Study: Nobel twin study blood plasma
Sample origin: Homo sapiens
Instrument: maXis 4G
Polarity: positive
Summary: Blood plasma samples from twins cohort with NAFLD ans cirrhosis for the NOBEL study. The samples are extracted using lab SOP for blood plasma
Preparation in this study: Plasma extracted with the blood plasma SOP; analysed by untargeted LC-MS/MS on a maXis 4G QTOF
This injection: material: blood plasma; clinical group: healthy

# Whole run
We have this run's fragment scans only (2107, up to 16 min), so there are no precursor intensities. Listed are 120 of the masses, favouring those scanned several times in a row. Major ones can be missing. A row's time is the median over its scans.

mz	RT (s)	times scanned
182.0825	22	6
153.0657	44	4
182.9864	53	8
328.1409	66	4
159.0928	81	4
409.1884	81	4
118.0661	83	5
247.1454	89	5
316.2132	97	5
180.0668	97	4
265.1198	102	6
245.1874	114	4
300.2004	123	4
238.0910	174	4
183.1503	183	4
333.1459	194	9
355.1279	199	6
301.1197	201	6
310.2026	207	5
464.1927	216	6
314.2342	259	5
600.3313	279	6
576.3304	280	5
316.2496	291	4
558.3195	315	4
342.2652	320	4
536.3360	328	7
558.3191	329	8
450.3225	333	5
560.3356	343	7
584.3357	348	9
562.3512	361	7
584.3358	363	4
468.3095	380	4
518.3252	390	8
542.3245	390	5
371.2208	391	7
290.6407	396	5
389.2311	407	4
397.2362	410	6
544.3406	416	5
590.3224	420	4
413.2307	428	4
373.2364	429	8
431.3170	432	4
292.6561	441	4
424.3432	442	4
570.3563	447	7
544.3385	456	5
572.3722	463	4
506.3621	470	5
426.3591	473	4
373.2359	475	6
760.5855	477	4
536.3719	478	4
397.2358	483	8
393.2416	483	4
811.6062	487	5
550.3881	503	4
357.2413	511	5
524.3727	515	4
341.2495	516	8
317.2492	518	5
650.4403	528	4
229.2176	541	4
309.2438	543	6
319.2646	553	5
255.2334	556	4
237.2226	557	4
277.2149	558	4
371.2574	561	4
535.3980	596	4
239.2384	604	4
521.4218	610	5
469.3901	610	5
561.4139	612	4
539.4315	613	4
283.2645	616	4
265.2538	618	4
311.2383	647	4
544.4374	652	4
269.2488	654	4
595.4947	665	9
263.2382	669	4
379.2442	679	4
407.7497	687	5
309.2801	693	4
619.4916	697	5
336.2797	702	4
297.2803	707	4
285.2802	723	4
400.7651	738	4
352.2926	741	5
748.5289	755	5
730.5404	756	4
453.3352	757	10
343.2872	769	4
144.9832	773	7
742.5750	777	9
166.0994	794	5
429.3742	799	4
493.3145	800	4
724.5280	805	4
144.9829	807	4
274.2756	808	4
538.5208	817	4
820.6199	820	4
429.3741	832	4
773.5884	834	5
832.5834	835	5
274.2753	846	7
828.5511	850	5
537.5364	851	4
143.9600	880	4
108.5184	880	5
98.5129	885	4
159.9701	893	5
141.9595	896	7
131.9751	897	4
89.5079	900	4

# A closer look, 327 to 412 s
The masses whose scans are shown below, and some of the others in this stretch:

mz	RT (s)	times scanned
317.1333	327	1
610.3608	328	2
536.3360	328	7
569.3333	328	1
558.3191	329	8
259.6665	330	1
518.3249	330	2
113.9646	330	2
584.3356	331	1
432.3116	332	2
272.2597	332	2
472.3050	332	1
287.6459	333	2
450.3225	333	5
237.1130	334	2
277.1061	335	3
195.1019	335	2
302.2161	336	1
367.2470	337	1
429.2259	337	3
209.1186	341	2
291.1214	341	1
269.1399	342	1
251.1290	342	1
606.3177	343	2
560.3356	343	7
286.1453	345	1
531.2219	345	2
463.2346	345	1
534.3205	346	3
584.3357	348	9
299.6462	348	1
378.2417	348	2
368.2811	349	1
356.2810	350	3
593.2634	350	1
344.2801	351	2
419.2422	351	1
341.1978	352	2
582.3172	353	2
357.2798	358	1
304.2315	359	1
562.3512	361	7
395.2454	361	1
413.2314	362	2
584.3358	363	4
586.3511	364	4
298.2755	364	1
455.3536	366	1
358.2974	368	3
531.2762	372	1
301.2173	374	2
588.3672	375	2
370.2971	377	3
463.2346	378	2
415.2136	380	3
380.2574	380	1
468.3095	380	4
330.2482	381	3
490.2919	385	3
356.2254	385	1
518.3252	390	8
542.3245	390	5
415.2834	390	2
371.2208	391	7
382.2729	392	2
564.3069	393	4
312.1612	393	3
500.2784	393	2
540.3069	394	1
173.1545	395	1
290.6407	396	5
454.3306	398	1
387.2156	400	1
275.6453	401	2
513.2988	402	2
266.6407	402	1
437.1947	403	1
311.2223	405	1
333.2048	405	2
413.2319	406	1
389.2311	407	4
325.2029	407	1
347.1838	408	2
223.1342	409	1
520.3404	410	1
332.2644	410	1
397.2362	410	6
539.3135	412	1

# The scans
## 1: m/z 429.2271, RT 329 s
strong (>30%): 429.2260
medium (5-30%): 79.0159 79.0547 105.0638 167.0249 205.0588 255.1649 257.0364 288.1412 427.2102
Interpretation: Small ions: 79.0547 C6H7+.

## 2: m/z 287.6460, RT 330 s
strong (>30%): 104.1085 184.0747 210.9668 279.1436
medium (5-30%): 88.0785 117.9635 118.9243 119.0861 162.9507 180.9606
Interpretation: Unknown.

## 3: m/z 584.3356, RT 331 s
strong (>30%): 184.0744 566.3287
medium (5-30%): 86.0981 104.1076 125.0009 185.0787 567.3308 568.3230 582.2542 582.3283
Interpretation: Fragment formulas: 566.3287 C30H49NO7P+, 184.0744 C5H15NO4P+, 125.0009 C2H6O4P+, 104.1076 C5H14NO+, 86.0981 C5H12N+. Likely formula C30H50NO8P ([M+H]+, ion C30H51NO8P+). (p = 0.87) Likely class: Glycerophospholipids.

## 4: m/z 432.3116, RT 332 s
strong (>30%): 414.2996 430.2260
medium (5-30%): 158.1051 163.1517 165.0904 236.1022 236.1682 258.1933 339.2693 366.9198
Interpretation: Ion formula probably C26H42NO4+.

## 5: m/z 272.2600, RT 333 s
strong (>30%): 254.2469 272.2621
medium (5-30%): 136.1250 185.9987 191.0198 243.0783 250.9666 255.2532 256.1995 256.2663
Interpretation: Composition C16H34NO2+; not identified further.

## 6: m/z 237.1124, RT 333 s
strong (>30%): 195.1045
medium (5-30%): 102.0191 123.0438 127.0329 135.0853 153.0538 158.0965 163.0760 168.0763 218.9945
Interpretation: Ion formula probably C13H17O4+. This spectrum alone may not be enough to confirm it. Much of the strong signal is not assigned to this ion.

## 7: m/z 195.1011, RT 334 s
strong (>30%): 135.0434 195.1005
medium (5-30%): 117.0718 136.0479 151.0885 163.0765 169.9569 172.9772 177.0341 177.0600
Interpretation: No confident match or formula.

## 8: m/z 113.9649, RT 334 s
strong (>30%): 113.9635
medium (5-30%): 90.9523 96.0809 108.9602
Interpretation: Likely inorganic or metal-containing ion. A better scan would help confirm this. (p = 0.76)

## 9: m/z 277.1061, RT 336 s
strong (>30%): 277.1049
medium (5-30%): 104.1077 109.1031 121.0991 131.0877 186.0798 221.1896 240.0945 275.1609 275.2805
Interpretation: Ion formula probably C13H18NaO5+. This ion alone may not settle the call.

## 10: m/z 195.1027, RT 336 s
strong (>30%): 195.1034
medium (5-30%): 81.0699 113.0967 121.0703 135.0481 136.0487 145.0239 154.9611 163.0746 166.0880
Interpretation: Ion formula probably C11H15O3+. Possibly formed in the source.

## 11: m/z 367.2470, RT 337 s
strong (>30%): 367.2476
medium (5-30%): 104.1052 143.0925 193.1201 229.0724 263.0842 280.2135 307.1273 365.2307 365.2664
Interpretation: Small ions: 143.0925 C5H11N4O+.

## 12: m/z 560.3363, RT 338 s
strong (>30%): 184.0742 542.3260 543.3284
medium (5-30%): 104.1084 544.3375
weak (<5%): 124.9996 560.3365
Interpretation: Assigned product ions: 542.3260 C28H49NO7P+, 184.0742 C5H15NO4P+, 124.9996 C2H6O4P+, 104.1084 C5H14NO+. Probably LPC 20:4;O, C28H50NO8P, as [M+H]+. (p = 0.81)

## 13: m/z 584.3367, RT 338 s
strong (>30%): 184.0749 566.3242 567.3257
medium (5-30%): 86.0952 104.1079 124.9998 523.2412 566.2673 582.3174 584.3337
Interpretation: Fragments: 566.3242 C30H49NO7P+, 184.0749 C5H15NO4P+. Likely formula C30H50NO8P ([M+H]+, ion C30H51NO8P+). (p = 0.90)

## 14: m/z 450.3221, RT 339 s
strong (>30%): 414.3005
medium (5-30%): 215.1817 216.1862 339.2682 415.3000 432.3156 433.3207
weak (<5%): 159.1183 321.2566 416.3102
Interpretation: Losses: H2O (water) to 432.3156, H4O2 (two waters) to 414.3005. Level 2: Glycoursodeoxycholic acid | C26H43NO5 | [M+H]+ | CC(CCC(=O)NCC(=O)O)C1CCC2C3C(O)CC4CC(O)CCC4(C)C3CCC12C

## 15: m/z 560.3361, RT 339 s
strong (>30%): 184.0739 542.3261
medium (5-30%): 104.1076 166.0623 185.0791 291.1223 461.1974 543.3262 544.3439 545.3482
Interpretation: Fragments: 542.3261 C28H49NO7P+, 184.0739 C5H15NO4P+, 104.1076 C5H14NO+. Probably LPC 20:4;O, C28H50NO8P, as [M+H]+. (p = 0.77)

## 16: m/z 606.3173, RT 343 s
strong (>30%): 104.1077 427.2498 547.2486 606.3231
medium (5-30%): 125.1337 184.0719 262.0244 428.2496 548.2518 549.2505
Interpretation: Appears at about the same time as scan 13, and the two masses fit one molecule, C30H50NO8P, as [M+H]+ there and [M+Na]+ here. So this ion is probably C30H50NNaO8P+.

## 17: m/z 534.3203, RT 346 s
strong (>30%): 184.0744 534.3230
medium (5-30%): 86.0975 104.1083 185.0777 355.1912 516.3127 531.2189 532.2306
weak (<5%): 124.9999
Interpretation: Likely formula C26H48NO8P ([M+H]+, ion C26H49NO8P+). (p = 0.94). Likely class: Glycerophospholipids.
Possible structures for C26H48NO8P [M+H]+ (probability): CCCc1oc(CCCCCCCCC(=O)OCC(O)COP(=O)([O-])OCC[N+](C)(C)C)c(C)c1C (in silico) 6%; CCCc1oc(CCCCCCCCC(=O)OC(CO)COP(=O)([O-])OCC[N+](C)(C)C)c(C)c1C (in silico) 4%; something else 90%

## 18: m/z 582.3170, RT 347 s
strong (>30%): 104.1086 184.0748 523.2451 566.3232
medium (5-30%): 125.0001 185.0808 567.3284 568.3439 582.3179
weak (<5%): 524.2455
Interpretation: Composition C28H50NNaO8P+; not identified further. (p = 0.96) Likely class: Glycerophospholipids. This ion alone may not settle the call.

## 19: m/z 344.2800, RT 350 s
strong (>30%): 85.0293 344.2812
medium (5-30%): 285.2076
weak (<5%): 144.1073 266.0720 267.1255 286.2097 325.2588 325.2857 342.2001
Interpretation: Composition C19H38NO4+; not identified further. (p = 0.99)

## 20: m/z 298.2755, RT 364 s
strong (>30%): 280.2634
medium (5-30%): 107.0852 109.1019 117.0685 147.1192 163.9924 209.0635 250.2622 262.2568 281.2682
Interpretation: Assigned product ions: 280.2634 C18H34NO+, 109.1019 C8H13+. Composition C18H36NO2+; not identified further. (p = 0.99)

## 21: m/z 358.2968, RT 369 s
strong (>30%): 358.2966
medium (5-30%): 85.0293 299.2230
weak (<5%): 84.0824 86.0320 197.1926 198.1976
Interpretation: Fragments: 299.2230 C17H31O4+, 197.1926 C13H25O+, 85.0293 C4H5O2+. Composition C20H40NO4+; not identified further. (p = 1.00)

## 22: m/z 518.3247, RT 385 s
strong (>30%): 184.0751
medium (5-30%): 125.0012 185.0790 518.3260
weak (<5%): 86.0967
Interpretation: Level 3: LPC 18:3 | C26H48NO7P | [M+H]+.

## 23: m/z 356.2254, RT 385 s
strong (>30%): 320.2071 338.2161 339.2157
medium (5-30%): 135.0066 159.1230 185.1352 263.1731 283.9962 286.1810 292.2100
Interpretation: Neutral losses: H2O to 338.2161, 2 H2O to 320.2071, CH2O2 + H2O to 292.2100.

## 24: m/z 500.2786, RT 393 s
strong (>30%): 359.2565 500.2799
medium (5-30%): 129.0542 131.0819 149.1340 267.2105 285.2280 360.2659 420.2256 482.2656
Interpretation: Composition C25H43NO7P+; not identified further.

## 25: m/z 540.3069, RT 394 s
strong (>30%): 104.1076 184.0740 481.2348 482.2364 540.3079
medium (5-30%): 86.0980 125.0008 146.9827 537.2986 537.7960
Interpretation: Comes out with scan 22, and the two masses fit one molecule, C26H48NO7P, as [M+H]+ there and [M+Na]+ here. That would make the ion C26H48NNaO7P+.

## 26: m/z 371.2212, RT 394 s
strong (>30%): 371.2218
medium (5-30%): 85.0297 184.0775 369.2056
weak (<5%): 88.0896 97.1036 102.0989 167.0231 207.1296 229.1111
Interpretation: Ion formula probably C21H32NaO4+. A better scan would help confirm this.

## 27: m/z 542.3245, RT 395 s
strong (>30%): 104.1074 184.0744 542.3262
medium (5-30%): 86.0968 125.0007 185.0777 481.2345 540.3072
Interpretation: Peaks explained: 184.0744 C5H15NO4P+, 125.0007 C2H6O4P+, 104.1074 C5H14NO+, 86.0968 C5H12N+. Level 3: LPC 20:5 | C28H48NO7P | [M+H]+. The chain is known only by its carbons and double bonds.

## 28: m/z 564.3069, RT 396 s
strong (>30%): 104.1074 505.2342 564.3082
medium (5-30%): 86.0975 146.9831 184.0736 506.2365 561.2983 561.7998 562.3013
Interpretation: Comes out with scan 27, and the two masses fit one molecule, C28H48NO7P, as [M+H]+ there and [M+Na]+ here. Tentatively the lipid LPC 20:5 (C28H48NO7P, [M+Na]+). (p = 0.68)

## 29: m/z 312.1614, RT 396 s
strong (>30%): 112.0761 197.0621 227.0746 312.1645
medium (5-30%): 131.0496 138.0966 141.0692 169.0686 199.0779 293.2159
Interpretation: Unknown.

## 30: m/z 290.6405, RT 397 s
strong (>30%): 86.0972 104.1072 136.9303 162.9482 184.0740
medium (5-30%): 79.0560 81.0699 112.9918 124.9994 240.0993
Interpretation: Small ions: 86.0972 C5H12N+, 79.0560 C6H7+.

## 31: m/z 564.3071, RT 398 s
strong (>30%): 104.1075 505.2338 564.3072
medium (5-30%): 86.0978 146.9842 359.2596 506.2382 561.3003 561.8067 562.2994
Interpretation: Elutes with scan 27, and the two masses fit one molecule, C28H48NO7P, as [M+H]+ there and [M+Na]+ here. Tentatively the lipid LPC 20:5 (C28H48NO7P, [M+Na]+). (p = 0.67)

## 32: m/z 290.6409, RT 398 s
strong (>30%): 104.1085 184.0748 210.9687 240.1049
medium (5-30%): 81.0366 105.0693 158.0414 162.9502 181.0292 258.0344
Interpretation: No confident match or formula.

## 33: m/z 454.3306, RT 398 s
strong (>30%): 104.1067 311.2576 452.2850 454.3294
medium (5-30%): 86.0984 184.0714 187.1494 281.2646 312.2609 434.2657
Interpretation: Tentatively the lipid LPC O-14:0 (C22H48NO6P, [M+H]+). (p = 0.58)

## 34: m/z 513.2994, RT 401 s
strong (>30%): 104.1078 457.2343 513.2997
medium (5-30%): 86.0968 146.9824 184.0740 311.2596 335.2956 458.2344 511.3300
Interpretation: Small ions: 104.1078 C5H14NO+, 86.0968 C5H12N+. Commonly read as 104.1078 (choline), though other structures fit.

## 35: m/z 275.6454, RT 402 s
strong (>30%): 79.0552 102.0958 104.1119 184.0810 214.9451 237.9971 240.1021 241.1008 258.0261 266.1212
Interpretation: No annotation.

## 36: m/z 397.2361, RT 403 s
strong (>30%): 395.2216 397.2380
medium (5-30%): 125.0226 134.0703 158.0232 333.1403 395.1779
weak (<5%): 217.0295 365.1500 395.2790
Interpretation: No annotation.

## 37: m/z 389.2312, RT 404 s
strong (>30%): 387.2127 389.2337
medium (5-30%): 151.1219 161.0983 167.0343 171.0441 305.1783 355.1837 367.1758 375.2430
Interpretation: Ion formula probably C21H34NaO5+. A better scan would help confirm this.

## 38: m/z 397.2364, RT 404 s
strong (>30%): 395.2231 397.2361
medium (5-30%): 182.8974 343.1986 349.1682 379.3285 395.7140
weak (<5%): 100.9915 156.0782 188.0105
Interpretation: Ion formula probably C23H34NaO4+. A better scan would help confirm this.

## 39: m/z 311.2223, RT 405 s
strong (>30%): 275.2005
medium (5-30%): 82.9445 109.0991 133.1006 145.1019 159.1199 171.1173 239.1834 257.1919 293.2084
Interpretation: Composition C18H31O4+; not identified further.

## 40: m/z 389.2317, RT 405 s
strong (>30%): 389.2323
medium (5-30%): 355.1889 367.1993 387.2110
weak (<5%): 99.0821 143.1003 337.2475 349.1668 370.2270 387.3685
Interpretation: Ion formula probably C21H34NaO5+. A better scan would help confirm this.

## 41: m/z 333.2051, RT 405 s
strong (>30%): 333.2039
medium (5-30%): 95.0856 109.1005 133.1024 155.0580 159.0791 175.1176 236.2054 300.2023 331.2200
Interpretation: Ion formula probably C18H30NaO4+. This ion alone may not settle the call.

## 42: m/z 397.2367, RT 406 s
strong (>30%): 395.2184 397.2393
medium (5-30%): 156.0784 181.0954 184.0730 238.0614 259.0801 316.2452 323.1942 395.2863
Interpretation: Ion formula probably C23H34NaO4+. A better scan would help confirm this.

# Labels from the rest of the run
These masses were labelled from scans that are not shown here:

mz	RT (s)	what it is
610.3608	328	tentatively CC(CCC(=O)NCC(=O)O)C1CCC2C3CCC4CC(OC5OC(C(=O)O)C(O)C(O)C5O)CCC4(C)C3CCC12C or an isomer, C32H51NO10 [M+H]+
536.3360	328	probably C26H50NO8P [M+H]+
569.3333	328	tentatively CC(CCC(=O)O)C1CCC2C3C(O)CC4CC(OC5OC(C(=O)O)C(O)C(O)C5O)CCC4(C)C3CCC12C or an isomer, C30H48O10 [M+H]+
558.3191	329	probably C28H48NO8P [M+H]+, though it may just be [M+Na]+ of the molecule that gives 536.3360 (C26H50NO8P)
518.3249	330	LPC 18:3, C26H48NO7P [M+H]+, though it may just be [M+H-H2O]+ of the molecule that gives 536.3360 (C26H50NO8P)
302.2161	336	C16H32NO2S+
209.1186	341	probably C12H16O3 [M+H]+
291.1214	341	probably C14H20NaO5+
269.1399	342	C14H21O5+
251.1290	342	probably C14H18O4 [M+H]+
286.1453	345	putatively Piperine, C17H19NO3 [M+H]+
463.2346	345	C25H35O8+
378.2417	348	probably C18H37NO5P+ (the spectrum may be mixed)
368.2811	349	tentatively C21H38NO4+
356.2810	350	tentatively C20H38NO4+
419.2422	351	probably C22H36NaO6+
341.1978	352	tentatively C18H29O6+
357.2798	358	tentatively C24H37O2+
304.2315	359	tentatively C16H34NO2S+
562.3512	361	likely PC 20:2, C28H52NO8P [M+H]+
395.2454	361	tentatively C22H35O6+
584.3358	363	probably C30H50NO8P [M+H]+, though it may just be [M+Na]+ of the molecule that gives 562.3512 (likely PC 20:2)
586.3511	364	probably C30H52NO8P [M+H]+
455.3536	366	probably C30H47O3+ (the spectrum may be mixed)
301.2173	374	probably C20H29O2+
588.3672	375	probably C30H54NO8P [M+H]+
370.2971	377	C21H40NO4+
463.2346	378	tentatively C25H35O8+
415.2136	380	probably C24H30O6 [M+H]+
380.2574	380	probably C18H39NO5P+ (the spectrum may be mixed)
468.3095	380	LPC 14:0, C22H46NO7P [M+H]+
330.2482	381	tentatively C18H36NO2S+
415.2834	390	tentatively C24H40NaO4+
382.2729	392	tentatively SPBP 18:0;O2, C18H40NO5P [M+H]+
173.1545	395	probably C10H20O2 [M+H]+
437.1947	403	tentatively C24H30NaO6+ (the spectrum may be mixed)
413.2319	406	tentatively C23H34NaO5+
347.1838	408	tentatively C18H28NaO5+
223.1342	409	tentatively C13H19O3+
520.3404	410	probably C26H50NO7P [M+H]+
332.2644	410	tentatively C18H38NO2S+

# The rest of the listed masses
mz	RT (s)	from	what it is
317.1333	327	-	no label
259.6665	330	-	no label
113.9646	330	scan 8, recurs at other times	probably an inorganic or metal-containing ion (perhaps background, or a peak's tail)
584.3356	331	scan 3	probably C30H50NO8P [M+H]+
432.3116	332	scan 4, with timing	probably [M+H-H2O]+ of the molecule that gives 450.3225 (putatively Glycoursodeoxycholic acid)
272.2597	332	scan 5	probably C16H34NO2+
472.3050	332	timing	probably [M+Na]+ of the molecule that gives 450.3225 (putatively Glycoursodeoxycholic acid)
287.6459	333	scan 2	no label
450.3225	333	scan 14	putatively Glycoursodeoxycholic acid, C26H43NO5 [M+H]+
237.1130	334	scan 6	tentatively C13H17O4+ (the spectrum may be mixed)
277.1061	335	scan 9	tentatively C13H18NaO5+
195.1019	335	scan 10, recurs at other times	tentatively C11H15O3+ (perhaps background, or a peak's tail)
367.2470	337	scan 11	no label
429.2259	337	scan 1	no label
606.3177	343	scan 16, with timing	probably [M+Na]+ of the molecule that gives 584.3357 (C30H50NO8P)
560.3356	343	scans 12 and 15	likely LPC 20:4;O, C28H50NO8P [M+H]+
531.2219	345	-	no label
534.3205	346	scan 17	probably C26H48NO8P [M+H]+
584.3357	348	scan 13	probably C30H50NO8P [M+H]+
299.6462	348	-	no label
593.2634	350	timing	probably [2M+Na]+ of the molecule that gives 286.1453 (putatively Piperine)
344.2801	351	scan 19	C19H38NO4+
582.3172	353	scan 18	probably C28H50NNaO8P+
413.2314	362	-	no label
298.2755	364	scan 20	C18H36NO2+
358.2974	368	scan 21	C20H40NO4+
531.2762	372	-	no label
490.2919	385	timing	probably [M+Na]+ of the molecule that gives 468.3095 (LPC 14:0)
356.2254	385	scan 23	no label
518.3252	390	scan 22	LPC 18:3, C26H48NO7P [M+H]+
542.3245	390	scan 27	LPC 20:5, C28H48NO7P [M+H]+
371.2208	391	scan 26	tentatively C21H32NaO4+
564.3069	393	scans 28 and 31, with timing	probably [M+Na]+ of the molecule that gives 542.3245 (LPC 20:5)
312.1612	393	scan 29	no label
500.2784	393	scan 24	probably C25H43NO7P+
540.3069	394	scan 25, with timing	probably [M+Na]+ of the molecule that gives 518.3252 (LPC 18:3)
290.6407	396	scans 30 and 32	no label
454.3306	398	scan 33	tentatively LPC O-14:0, C22H48NO6P [M+H]+
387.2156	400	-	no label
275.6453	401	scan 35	no label
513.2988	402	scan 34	no label
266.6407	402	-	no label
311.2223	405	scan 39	probably C18H31O4+
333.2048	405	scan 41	tentatively C18H30NaO4+
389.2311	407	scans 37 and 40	tentatively C21H34NaO5+
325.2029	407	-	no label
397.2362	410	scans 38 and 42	tentatively C23H34NaO4+
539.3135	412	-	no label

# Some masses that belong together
- At 333 s, 3 masses probably come from one molecule, putatively Glycoursodeoxycholic acid (C26H43NO5): 450.3225 [M+H]+, 472.3050 [M+Na]+ and 432.3116 [M+H-H2O]+.
- At 345 s, 2 masses probably come from one molecule, putatively Piperine (C17H19NO3): 286.1453 [M+H]+ and 593.2634 [2M+Na]+.
- At 348 s, 2 masses probably come from one molecule, C30H50NO8P: 584.3357 [M+H]+ and 606.3177 [M+Na]+.
- At 380 s, 2 masses probably come from one molecule, LPC 14:0 (C22H46NO7P): 468.3095 [M+H]+ and 490.2919 [M+Na]+.
- At 390 s, 2 masses probably come from one molecule, LPC 18:3 (C26H48NO7P): 518.3252 [M+H]+ and 540.3069 [M+Na]+.
- At 390 s, 2 masses probably come from one molecule, LPC 20:5 (C28H48NO7P): 542.3245 [M+H]+ and 564.3069 [M+Na]+.